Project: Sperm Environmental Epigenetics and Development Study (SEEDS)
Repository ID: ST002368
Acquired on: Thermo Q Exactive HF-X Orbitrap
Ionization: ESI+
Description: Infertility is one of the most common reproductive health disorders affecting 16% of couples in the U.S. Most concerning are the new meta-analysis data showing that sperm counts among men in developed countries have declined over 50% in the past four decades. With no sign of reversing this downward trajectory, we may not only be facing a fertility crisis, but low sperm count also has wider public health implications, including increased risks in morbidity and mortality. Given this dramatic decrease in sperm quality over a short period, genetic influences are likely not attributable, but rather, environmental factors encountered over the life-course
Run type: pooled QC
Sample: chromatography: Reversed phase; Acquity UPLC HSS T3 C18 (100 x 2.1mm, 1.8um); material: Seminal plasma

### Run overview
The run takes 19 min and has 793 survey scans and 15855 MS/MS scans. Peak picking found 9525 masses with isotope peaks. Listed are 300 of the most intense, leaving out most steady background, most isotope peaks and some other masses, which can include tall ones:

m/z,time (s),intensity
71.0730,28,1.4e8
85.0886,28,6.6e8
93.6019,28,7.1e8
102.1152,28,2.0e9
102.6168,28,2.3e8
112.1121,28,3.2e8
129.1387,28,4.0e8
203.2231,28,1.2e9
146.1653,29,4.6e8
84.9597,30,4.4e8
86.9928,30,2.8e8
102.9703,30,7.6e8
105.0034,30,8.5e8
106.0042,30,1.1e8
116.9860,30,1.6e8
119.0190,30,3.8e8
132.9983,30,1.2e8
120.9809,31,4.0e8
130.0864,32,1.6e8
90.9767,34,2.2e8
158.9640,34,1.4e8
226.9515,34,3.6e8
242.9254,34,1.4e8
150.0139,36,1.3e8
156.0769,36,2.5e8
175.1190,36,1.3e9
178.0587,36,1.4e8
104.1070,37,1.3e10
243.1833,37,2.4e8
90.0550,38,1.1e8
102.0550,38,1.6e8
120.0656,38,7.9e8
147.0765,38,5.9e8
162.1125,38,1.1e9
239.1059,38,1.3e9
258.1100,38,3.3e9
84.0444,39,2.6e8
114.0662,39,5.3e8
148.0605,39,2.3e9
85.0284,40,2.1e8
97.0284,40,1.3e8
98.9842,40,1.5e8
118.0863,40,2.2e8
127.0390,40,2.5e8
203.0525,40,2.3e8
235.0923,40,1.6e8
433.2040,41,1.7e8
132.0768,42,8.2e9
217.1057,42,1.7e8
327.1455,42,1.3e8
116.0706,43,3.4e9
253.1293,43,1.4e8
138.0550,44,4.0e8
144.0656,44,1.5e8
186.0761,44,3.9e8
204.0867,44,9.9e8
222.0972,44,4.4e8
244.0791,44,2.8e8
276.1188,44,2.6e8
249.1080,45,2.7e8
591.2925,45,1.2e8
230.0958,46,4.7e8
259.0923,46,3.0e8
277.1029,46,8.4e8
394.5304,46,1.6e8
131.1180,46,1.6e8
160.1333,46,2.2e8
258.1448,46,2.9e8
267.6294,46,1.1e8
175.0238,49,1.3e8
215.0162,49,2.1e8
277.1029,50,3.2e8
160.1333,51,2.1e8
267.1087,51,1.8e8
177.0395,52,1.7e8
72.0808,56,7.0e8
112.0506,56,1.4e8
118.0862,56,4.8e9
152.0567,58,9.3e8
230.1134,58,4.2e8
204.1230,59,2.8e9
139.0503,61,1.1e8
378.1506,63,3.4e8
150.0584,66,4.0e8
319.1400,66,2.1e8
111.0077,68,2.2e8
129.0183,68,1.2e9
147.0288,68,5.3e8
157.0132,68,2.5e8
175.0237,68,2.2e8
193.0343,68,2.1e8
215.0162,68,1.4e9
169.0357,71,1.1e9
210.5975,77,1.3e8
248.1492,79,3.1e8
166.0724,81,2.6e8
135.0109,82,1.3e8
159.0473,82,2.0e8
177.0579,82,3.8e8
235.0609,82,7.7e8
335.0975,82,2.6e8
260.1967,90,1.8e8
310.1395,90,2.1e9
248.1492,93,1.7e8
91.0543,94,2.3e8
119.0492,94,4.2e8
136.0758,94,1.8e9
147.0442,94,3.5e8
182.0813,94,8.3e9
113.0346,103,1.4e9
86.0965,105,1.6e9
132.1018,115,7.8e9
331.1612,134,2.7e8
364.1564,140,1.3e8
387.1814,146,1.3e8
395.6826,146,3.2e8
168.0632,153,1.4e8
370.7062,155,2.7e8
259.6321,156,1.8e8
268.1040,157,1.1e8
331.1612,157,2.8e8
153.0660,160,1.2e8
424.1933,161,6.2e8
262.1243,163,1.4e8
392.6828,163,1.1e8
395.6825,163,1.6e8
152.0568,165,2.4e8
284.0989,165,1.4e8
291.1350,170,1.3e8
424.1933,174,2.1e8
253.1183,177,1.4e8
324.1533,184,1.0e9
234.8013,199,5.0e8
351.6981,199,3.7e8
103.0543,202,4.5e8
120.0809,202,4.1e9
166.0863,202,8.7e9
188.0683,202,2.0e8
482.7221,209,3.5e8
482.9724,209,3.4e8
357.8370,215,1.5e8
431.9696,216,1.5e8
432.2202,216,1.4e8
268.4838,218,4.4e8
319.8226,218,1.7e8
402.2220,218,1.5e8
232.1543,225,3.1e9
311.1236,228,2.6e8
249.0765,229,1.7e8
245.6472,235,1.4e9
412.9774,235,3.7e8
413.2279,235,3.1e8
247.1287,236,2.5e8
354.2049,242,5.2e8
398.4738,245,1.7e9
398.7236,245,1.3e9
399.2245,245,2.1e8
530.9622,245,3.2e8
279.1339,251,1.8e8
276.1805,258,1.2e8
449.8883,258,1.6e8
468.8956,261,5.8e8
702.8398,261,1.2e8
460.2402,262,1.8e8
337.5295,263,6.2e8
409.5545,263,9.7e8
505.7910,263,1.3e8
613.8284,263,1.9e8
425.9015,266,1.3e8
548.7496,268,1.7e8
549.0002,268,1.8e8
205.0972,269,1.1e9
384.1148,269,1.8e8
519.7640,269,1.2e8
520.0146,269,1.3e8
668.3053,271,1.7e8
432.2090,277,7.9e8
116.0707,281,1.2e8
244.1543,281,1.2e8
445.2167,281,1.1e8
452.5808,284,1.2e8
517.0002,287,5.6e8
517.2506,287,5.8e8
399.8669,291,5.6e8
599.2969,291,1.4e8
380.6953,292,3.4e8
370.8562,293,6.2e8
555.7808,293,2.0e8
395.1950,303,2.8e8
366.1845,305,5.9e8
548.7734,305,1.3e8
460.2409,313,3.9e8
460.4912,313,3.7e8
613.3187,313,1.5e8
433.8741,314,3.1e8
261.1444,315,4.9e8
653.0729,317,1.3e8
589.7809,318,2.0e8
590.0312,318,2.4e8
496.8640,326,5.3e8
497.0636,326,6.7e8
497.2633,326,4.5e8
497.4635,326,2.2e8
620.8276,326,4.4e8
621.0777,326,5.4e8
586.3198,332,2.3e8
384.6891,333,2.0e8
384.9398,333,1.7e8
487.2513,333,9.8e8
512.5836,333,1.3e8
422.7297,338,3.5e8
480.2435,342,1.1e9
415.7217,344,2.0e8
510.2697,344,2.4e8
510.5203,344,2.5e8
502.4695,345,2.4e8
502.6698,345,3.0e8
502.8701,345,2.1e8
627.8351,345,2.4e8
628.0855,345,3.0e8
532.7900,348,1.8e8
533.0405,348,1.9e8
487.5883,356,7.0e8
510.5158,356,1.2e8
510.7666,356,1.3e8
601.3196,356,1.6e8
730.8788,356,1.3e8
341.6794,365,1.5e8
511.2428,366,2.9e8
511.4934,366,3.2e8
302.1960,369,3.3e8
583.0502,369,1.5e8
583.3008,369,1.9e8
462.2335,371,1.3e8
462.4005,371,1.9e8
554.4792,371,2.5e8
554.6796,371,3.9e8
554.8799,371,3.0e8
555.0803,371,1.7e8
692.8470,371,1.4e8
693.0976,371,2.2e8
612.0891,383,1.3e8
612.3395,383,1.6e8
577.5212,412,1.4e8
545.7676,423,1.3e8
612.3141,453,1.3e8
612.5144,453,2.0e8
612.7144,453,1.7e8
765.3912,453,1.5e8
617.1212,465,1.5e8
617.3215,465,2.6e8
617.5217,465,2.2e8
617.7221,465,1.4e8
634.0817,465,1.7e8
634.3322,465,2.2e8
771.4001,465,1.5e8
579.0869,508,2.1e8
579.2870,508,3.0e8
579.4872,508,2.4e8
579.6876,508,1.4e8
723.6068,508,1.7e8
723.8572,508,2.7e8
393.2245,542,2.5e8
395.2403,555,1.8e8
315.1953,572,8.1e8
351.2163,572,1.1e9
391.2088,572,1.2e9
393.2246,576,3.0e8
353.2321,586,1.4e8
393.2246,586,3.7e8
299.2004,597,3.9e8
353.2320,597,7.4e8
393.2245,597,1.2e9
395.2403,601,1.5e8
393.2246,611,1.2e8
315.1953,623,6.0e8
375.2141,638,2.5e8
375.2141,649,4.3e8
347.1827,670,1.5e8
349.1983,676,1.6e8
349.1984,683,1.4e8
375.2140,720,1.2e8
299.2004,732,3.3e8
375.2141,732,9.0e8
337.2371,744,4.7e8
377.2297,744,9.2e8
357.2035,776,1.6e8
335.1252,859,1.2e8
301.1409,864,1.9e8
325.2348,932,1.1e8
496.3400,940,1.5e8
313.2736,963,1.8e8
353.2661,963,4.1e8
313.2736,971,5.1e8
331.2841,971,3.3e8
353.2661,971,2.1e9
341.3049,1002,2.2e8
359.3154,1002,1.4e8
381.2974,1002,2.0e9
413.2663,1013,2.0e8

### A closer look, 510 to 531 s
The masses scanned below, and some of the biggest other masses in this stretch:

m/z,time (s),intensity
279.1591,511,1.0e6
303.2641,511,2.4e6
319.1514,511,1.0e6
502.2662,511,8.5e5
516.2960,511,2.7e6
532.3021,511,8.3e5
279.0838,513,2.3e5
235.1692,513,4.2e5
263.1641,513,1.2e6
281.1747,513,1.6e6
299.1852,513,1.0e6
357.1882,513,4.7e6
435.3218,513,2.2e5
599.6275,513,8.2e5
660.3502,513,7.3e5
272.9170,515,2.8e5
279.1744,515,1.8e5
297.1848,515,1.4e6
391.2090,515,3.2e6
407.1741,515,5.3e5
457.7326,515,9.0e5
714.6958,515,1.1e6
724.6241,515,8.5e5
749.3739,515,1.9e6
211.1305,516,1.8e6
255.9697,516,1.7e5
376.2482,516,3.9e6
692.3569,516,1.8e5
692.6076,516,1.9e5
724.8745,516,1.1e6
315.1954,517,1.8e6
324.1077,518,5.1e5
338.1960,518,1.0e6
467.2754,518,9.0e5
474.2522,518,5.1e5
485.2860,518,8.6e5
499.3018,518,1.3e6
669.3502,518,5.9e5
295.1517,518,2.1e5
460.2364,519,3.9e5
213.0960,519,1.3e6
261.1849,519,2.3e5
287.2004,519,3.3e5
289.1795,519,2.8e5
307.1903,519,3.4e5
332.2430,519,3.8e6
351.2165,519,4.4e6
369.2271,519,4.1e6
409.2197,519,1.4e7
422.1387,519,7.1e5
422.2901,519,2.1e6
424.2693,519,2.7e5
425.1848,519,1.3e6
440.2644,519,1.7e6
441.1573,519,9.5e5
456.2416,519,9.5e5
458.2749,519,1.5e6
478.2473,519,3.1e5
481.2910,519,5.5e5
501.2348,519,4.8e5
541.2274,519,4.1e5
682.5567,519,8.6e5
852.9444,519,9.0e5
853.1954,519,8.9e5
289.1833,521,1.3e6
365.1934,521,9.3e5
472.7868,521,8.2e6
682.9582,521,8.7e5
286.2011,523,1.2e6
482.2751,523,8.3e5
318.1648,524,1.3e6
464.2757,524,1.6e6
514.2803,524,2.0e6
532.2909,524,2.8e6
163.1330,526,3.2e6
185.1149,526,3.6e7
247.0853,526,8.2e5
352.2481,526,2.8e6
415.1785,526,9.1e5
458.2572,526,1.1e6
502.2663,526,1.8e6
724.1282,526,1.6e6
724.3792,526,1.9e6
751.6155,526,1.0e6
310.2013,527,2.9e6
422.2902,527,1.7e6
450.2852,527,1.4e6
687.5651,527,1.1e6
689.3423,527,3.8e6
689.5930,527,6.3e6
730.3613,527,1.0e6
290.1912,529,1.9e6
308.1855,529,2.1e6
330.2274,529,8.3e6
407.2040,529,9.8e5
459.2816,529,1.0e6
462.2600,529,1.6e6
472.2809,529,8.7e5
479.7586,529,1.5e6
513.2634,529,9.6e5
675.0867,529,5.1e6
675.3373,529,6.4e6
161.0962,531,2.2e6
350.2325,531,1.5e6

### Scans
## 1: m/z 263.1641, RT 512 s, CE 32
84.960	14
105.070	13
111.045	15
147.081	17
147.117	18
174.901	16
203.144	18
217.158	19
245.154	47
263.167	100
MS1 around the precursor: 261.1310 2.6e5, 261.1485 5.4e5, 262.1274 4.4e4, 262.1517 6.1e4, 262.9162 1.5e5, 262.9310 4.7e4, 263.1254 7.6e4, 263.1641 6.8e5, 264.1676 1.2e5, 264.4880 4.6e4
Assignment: Precursor loses H2O to 245.154, CH2O2 to 217.158, C2H4O2 to 203.144. By mass alone: 147.117 C11H15+, 105.070 C8H9+.

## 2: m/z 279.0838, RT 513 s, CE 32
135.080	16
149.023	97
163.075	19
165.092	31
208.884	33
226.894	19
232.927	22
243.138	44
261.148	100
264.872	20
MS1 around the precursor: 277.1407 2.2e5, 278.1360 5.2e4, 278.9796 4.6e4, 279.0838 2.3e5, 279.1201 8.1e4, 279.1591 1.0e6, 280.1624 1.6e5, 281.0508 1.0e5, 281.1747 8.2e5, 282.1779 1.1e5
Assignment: By mass alone: 165.092 C10H13O2+, 135.080 C9H11O+. The spectrum may be mixed.

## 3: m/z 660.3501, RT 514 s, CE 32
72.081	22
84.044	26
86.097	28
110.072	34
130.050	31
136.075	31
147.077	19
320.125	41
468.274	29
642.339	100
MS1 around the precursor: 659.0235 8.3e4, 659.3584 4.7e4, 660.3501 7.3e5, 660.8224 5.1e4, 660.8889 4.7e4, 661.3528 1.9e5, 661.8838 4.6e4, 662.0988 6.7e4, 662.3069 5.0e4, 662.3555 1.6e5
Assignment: Ranked ion formulas (unconfirmed): C34H50N3O10+ 0.16. Precursor loses H2O to 642.339. By mass alone: 147.077 C5H11N2O3+, 136.075 C8H10NO+, 130.050 C5H8NO3+, 86.097 C5H12N+, 84.044 C4H6NO+, 72.081 C4H10N+.

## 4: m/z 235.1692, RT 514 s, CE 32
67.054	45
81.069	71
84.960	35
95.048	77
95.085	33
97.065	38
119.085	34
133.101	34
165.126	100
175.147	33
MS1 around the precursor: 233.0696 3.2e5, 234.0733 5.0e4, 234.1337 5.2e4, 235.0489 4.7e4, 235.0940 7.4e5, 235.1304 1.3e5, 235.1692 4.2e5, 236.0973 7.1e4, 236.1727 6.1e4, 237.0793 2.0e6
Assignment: The ion is C15H23O2+. The spectrum may be mixed.
Fragment ions: m/z 67.054 C5H7+ | m/z 81.069 C6H9+ | m/z 95.048 C6H7O+ | m/z 95.085 C7H11+ | m/z 97.065 C6H9O+ | m/z 119.085 C9H11+ | m/z 133.101 C10H13+ | m/z 175.147 C13H19+ (C2H4O2 lost)

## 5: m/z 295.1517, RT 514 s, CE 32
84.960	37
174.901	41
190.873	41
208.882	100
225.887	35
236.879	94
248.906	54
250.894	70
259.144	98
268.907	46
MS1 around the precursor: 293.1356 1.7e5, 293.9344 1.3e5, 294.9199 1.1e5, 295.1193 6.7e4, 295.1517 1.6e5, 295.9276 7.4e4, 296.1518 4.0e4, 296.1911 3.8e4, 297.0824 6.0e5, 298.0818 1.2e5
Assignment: Reads as inorganic or metal-containing ion. This scan alone may not settle the call. The spectrum may be mixed.

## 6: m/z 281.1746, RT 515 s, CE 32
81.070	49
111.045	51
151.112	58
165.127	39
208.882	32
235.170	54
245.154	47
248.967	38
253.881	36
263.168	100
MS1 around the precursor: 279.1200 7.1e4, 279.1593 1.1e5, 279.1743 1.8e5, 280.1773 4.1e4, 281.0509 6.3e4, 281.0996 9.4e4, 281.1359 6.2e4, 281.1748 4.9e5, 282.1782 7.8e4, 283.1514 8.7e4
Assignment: Precursor loses 2 H2O to 245.154, CH2O2 to 235.170. By mass alone: 165.127 C11H17O+, 151.112 C10H15O+, 111.045 C6H7O2+, 81.070 C6H9+.

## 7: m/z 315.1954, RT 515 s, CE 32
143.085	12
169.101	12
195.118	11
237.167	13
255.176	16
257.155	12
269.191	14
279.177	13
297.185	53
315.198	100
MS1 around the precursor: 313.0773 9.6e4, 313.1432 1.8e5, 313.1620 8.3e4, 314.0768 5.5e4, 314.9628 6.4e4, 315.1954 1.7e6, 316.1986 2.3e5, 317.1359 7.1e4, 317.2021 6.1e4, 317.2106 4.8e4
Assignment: The ion is C20H27O3+.
Fragment ions: m/z 143.085 C11H11+ | m/z 169.101 C13H13+ | m/z 297.185 C20H25O2+ (H2O lost) | m/z 315.198 C20H27O3+ precursor

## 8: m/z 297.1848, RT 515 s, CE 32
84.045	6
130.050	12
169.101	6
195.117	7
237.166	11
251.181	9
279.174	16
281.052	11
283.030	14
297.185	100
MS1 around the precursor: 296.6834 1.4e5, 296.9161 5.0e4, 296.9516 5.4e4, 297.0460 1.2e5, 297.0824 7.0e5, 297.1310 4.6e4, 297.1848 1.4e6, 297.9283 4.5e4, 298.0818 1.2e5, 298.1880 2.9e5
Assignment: The ion is C20H25O2+. This scan alone may not settle the call.
Fragment ions: m/z 169.101 C13H13+ | m/z 195.117 C15H15+ | m/z 279.174 C20H23O+ (H2O lost) | m/z 297.185 C20H25O2+ precursor

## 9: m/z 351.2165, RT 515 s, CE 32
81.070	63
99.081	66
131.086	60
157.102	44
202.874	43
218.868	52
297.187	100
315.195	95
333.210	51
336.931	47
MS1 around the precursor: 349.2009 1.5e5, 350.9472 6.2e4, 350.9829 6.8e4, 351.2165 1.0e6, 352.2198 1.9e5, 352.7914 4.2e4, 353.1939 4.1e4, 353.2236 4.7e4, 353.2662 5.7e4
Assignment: The ion is C20H31O5+.
Fragment ions: m/z 81.070 C6H9+ | m/z 99.081 C6H11O+ | m/z 131.086 C10H11+ | m/z 315.195 C20H27O3+ (2 H2O lost)

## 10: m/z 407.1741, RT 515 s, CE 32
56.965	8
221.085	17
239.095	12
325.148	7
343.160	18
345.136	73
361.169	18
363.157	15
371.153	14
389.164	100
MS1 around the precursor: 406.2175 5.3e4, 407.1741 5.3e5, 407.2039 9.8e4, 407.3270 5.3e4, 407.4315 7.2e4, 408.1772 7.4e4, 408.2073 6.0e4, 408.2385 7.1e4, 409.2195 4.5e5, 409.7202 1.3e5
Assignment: Precursor loses H2O to 389.164, 2 H2O to 371.153, CH2O2 to 361.169.

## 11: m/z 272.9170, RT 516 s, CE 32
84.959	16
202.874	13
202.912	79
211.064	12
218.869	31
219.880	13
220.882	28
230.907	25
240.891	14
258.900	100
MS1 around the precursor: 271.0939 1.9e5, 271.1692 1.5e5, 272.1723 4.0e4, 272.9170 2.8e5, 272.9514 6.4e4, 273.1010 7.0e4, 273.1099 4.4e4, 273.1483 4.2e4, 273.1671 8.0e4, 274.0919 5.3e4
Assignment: Reads as inorganic or metal-containing ion. The spectrum may be mixed.

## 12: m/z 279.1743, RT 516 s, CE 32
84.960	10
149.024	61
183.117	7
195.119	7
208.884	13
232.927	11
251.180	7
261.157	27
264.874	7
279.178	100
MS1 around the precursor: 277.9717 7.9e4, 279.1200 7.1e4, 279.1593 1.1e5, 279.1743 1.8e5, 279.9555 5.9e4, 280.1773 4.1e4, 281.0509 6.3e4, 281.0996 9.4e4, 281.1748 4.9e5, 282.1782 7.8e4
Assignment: Unassigned. The spectrum may be mixed.

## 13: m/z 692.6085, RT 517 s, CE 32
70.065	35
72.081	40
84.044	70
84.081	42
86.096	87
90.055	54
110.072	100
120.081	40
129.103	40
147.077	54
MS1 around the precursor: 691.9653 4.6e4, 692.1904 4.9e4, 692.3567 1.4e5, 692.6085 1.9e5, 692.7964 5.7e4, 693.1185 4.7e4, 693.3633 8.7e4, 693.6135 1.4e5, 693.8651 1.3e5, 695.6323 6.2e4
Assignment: By mass alone: 129.103 C6H13N2O+, 120.081 C8H10N+, 110.072 C5H8N3+, 90.055 C3H8NO2+, 86.096 C5H12N+, 84.081 C5H10N+, 84.044 C4H6NO+, 72.081 C4H10N+, 70.065 C4H8N+. The spectrum may be mixed.

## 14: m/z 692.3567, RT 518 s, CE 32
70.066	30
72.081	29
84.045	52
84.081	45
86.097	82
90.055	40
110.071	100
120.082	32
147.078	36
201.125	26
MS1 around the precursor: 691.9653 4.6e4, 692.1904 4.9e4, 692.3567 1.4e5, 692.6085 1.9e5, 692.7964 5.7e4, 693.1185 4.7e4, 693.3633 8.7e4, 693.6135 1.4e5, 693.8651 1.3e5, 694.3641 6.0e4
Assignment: By mass alone: 110.071 C5H8N3+, 90.055 C3H8NO2+, 86.097 C5H12N+, 84.081 C5H10N+, 84.045 C4H6NO+, 72.081 C4H10N+, 70.066 C4H8N+. The spectrum may be mixed.

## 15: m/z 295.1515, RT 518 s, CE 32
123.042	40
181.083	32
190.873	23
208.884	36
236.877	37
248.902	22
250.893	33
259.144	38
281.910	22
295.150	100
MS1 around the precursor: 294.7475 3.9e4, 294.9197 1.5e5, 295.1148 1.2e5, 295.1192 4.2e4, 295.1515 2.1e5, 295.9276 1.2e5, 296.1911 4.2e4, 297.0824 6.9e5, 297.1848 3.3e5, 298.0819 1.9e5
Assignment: Reads as inorganic or metal-containing ion. This scan alone may not settle the call. The spectrum may be mixed.

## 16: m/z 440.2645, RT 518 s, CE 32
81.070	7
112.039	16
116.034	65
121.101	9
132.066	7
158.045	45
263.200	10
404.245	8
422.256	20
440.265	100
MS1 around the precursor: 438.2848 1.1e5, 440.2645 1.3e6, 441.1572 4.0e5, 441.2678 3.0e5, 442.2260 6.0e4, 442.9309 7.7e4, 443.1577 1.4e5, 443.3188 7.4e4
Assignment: Best ion formula, uncertain: C23H38NO7+.
Fragment ions: m/z 81.070 C6H9+ | m/z 112.039 C5H6NO2+ | m/z 116.034 C4H6NO3+ | m/z 121.101 C9H13+ | m/z 132.066 C5H10NO3+ | m/z 158.045 C6H8NO4+ | m/z 263.200 C17H27O2+ | m/z 440.265 C23H38NO7+ precursor

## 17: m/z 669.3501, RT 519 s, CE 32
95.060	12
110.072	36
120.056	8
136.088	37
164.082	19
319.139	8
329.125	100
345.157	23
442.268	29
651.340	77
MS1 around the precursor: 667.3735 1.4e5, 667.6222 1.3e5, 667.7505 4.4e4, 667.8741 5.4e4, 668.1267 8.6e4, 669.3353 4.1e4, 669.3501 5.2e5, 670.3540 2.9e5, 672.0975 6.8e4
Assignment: Precursor loses H2O to 651.340. By mass alone: 120.056 C6H6N3+, 110.072 C5H8N3+, 95.060 C5H7N2+.

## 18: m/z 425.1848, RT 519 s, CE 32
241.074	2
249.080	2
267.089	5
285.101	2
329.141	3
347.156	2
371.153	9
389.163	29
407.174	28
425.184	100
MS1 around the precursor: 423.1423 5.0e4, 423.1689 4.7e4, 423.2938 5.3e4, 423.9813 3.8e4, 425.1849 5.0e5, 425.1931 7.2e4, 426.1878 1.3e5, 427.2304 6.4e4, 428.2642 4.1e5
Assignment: Precursor loses H2O to 407.174, 2 H2O to 389.163, 3 H2O to 371.153.

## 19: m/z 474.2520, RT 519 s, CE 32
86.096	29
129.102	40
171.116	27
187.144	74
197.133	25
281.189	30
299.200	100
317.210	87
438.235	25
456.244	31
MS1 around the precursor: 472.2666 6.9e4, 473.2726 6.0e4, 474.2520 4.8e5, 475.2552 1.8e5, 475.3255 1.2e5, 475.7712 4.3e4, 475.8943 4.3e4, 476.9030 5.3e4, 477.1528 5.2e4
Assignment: The ion is C23H40NO7S+. This scan alone may not settle the call.

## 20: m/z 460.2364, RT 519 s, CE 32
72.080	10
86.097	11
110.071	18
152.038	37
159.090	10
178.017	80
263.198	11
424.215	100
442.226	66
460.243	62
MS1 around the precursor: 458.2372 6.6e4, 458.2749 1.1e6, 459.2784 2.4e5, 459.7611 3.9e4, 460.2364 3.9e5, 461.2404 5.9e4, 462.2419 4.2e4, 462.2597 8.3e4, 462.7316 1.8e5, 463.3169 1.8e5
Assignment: Precursor loses H2O to 442.226, 2 H2O to 424.215. By mass alone: 110.071 C5H8N3+, 86.097 C5H12N+, 72.080 C4H10N+.

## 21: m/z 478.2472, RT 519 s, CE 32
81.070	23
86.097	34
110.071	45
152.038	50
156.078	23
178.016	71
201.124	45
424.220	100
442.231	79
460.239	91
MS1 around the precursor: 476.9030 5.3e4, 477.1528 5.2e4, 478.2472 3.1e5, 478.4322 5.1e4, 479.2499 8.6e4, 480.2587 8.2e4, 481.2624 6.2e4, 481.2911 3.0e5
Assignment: By mass alone: 110.071 C5H8N3+, 86.097 C5H12N+, 81.070 C6H9+.

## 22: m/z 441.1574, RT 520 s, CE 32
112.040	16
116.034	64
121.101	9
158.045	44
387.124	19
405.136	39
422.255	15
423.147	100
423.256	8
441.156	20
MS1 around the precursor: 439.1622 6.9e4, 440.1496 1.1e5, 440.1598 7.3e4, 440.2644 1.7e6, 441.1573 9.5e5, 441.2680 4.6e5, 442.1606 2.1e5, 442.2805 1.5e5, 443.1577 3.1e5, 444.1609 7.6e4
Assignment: Ranked ion formulas (unconfirmed): C24H26ClN2O4+ 0.69; C28H22N2NaO2+ 0.27. The first would be C24H25ClN2O4 as [M+H]+. If C24H26ClN2O4+: fragments: 423.147 C24H24ClN2O3+, 405.136 C24H22ClN2O2+, 158.045 C6H8NO4+, 121.101 C9H13+, 116.034 C4H6NO3+, 112.040 C5H6NO2+. Precursor loses H2O to 423.147, 2 H2O to 405.136.

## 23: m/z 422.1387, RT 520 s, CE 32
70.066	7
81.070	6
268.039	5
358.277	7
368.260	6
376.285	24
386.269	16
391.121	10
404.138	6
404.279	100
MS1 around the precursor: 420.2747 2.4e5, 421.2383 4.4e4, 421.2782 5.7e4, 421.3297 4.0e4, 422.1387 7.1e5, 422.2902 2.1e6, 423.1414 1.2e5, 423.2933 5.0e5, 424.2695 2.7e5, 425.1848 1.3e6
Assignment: By mass alone: 81.070 C6H9+, 70.066 C4H8N+. The spectrum may be mixed.

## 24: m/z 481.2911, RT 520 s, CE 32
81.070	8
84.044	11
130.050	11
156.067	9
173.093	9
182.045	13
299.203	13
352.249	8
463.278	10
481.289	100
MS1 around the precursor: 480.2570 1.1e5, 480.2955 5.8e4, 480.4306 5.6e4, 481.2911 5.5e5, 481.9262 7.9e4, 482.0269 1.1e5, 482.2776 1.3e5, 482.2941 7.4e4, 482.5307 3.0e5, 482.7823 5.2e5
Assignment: Best ion formula, uncertain: C25H41N2O7+.
Fragment ions: m/z 81.070 C6H9+ | m/z 84.044 C4H6NO+ | m/z 130.050 C5H8NO3+ | m/z 156.067 C10H8N2+• | m/z 173.093 C7H13N2O3+ | m/z 182.045 C8H8NO4+ | m/z 352.249 C20H34NO4+ | m/z 481.289 C25H41N2O7+ precursor

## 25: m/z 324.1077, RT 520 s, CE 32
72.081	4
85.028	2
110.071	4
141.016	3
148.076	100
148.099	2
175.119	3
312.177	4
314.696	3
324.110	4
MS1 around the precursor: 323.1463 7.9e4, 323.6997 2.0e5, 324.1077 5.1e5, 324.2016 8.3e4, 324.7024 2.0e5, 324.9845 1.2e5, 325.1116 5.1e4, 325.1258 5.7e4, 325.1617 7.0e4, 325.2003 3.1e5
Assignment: Likely formula C15H17NO7 ([M+H]+, ion C15H18NO7+).
Fragment ions: m/z 72.081 C4H10N+ | m/z 148.076 C9H10NO+ | m/z 324.110 C15H18NO7+ precursor

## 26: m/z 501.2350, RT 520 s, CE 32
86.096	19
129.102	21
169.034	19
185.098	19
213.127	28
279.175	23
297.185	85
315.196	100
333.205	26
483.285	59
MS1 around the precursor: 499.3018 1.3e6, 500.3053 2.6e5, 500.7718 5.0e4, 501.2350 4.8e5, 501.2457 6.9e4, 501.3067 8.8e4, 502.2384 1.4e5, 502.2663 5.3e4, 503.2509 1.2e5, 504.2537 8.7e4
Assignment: By mass alone: 129.102 C6H13N2O+.

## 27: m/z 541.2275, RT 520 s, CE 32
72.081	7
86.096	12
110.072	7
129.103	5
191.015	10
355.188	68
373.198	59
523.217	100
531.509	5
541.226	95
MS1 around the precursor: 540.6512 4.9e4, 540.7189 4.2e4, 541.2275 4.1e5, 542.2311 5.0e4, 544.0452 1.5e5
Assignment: Precursor loses H2O to 523.217. By mass alone: 129.103 C6H13N2O+, 110.072 C5H8N3+, 86.096 C5H12N+, 72.081 C4H10N+.

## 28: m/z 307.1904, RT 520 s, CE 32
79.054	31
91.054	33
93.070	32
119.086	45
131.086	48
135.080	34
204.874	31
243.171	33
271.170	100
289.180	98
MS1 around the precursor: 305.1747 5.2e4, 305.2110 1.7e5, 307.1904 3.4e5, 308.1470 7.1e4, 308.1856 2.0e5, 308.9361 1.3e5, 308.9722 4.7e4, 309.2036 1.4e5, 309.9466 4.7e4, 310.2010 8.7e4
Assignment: The ion is C18H27O4+.
Fragment ions: m/z 79.054 C6H7+ | m/z 91.054 C7H7+ | m/z 93.070 C7H9+ | m/z 119.086 C9H11+ | m/z 131.086 C10H11+ | m/z 135.080 C9H11O+ | m/z 271.170 C18H23O2+ (2 H2O lost) | m/z 289.180 C18H25O3+ (H2O lost)

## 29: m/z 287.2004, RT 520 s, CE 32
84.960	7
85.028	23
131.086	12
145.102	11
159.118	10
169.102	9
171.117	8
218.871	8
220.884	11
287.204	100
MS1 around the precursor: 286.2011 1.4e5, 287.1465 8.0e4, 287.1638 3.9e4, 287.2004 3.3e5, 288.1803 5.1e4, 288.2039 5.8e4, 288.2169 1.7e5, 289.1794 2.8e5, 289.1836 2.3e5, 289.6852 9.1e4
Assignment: By mass alone: 171.117 C13H15+, 169.102 C13H13+, 85.028 C4H5O2+.

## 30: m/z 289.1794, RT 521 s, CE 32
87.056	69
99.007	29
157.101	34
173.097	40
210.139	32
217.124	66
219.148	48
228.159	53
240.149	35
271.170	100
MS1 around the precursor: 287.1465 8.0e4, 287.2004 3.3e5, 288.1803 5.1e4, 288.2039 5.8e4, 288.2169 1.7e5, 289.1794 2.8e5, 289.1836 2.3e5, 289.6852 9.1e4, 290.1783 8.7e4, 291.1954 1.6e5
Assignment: Elutes with scan 28, which has this ion among its fragments, so it may be a piece formed before the scan. Going by this scan only: Precursor loses H2O to 271.170. By mass alone: 157.101 C12H13+, 99.007 C4H3O3+, 87.056 C3H7N2O+. The spectrum may be mixed.

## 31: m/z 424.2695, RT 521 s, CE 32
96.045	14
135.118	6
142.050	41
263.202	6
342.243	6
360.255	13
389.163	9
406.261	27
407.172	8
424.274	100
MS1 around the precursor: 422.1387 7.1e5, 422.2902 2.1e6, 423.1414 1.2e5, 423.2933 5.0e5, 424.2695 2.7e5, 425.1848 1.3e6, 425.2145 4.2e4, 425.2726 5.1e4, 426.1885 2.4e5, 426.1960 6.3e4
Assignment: Precursor loses CH2O2 + H2O to 360.255. By mass alone: 142.050 C6H8NO3+, 96.045 C5H6NO+.

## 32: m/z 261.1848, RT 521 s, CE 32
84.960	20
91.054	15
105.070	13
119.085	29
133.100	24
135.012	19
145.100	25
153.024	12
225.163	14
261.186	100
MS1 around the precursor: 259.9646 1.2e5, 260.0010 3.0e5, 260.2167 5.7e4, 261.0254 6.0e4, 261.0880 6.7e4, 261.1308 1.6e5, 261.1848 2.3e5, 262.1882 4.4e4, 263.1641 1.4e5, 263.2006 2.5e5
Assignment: The ion is C17H25O2+.
Fragment ions: m/z 91.054 C7H7+ | m/z 105.070 C8H9+ | m/z 119.085 C9H11+ | m/z 133.100 C10H13+ | m/z 145.100 C11H13+ | m/z 225.163 C17H21+ (2 H2O lost) | m/z 261.186 C17H25O2+ precursor

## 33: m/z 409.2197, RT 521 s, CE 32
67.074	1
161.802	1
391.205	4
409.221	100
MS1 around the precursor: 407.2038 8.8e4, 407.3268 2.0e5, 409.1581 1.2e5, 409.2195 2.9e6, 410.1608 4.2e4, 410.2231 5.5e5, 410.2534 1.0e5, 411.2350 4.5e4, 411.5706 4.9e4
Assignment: Best ion formula, uncertain: C20H34NaO7+. This scan alone may not settle the call.

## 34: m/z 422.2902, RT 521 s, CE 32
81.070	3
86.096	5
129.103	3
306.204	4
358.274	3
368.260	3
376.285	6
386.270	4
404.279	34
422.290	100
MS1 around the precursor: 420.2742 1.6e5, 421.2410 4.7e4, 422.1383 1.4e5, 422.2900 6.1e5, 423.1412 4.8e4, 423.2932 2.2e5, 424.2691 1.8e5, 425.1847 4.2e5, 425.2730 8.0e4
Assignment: The ion is C24H40NO5+.
Fragment ions: m/z 81.070 C6H9+ | m/z 86.096 C5H12N+ | m/z 358.274 C23H36NO2+ (CH2O2 + H2O lost) | m/z 368.260 C24H34NO2+ (3 H2O lost) | m/z 376.285 C23H38NO3+ (CH2O2 lost) | m/z 386.270 C24H36NO3+ (2 H2O lost) | m/z 404.279 C24H38NO4+ (H2O lost) | m/z 422.290 C24H40NO5+ precursor

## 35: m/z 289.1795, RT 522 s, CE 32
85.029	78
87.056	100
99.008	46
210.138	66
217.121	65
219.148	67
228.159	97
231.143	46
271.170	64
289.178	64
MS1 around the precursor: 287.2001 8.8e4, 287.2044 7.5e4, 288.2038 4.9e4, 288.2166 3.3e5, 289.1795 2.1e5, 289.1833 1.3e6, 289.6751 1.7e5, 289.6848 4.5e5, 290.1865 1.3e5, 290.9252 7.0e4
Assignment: Comes out with scan 28, whose fragments include this mass, so it may be a piece formed before the scan. Without that clue: Precursor loses H2O to 271.170. By mass alone: 99.008 C4H3O3+, 87.056 C3H7N2O+, 85.029 C4H5O2+. The spectrum may be mixed.

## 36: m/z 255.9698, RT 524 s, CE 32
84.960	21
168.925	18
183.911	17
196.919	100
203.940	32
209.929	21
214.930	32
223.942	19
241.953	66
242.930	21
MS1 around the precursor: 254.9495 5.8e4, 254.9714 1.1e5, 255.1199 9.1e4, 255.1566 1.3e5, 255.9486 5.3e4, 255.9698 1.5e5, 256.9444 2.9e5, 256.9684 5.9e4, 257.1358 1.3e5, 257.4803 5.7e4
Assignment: Reads as inorganic or metal-containing ion.

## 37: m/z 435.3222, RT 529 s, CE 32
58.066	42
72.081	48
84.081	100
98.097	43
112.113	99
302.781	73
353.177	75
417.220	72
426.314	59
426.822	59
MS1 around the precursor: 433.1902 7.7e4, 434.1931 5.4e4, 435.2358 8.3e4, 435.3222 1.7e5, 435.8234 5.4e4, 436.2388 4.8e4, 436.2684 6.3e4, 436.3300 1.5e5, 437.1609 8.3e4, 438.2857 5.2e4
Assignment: Best ion formula, uncertain: C25H43N2O4+.
Fragment ions: m/z 58.066 C3H8N+ | m/z 72.081 C4H10N+ | m/z 84.081 C5H10N+ | m/z 98.097 C6H12N+ | m/z 112.113 C7H14N+

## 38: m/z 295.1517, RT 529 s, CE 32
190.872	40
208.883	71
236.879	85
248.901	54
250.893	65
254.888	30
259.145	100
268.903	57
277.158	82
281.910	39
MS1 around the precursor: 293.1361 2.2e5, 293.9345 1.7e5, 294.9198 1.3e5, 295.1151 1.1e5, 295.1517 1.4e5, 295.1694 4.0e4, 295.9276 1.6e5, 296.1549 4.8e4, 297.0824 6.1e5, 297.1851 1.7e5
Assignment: Reads as inorganic or metal-containing ion. This scan alone may not settle the call. The spectrum may be mixed.

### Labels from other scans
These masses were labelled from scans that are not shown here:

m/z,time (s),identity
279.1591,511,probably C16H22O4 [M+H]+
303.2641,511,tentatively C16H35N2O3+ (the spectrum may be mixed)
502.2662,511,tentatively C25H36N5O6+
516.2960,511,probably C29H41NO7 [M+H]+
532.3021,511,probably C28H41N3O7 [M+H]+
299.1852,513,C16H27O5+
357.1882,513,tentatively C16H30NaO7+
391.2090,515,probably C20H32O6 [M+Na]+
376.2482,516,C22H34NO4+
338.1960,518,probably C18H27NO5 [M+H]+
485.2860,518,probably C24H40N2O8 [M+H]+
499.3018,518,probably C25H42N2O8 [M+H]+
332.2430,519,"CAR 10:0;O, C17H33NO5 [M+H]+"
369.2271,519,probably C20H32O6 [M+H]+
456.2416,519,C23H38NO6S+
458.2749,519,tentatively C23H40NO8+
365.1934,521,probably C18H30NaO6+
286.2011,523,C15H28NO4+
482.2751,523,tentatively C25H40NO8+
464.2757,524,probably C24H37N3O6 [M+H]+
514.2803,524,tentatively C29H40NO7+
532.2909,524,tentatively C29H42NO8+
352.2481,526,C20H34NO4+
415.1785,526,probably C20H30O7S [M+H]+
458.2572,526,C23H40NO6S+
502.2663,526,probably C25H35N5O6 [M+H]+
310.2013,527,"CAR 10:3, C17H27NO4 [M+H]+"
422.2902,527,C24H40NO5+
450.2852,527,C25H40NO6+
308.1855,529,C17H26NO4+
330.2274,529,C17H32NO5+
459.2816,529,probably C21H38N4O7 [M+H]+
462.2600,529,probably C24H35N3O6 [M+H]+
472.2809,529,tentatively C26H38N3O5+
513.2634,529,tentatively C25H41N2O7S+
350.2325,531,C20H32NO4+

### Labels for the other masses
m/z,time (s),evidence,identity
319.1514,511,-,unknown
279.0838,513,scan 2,unknown
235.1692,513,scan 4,C15H23O2+ (the spectrum may be mixed)
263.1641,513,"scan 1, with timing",probably [M+H-2H2O]+ of the molecule that gives 299.1852 (C16H26O5)
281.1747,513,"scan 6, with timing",probably [M+H-H2O]+ of the molecule that gives 299.1852 (C16H26O5)
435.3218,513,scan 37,tentatively C25H43N2O4+
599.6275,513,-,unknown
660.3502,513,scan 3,unknown
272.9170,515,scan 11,probably an inorganic or metal-containing ion
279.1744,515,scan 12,unknown
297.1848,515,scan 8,probably C20H25O2+
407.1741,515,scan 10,unknown
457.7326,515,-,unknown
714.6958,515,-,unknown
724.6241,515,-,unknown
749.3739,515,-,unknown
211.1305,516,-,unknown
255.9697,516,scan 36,probably an inorganic or metal-containing ion
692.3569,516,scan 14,unknown
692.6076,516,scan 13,unknown
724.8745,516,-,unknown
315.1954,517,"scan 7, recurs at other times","C20H27O3+ (perhaps background, or a peak's tail)"
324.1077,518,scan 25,probably C15H17NO7 [M+H]+
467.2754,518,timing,probably [M+H-H2O]+ of the molecule that gives 485.2860 (C24H40N2O8)
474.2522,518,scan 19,probably C23H40NO7S+
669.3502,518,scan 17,unknown
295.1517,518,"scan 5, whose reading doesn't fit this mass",unknown
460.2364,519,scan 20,unknown
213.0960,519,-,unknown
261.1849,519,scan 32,C17H25O2+
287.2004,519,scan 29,unknown
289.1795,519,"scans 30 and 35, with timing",probably an in-source fragment of the molecule that gives 307.1903 (C18H27O4+)
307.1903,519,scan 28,C18H27O4+
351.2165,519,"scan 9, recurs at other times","C20H31O5+ (perhaps background, or a peak's tail)"
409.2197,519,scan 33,tentatively C20H34NaO7+
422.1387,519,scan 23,unknown
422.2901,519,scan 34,C24H40NO5+
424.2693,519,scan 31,unknown
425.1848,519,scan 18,unknown
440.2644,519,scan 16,tentatively C23H38NO7+
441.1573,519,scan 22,unknown
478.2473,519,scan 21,unknown
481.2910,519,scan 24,tentatively C25H41N2O7+
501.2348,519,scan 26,unknown
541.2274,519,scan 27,unknown
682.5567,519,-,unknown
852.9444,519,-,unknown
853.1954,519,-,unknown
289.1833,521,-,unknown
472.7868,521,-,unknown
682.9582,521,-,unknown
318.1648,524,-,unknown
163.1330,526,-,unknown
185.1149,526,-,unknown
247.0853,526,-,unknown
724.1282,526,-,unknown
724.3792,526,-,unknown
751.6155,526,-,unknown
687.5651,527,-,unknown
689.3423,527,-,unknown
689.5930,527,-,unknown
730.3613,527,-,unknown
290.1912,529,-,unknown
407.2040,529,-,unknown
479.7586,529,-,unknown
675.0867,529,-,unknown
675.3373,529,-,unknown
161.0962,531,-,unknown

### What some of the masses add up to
- At 513 s, 3 masses probably come from one molecule, C16H26O5: 299.1852 [M+H]+, 281.1747 [M+H-H2O]+ and 263.1641 [M+H-2H2O]+.
- At 518 s, 2 masses probably come from one molecule, C24H40N2O8: 485.2860 [M+H]+ and 467.2754 [M+H-H2O]+.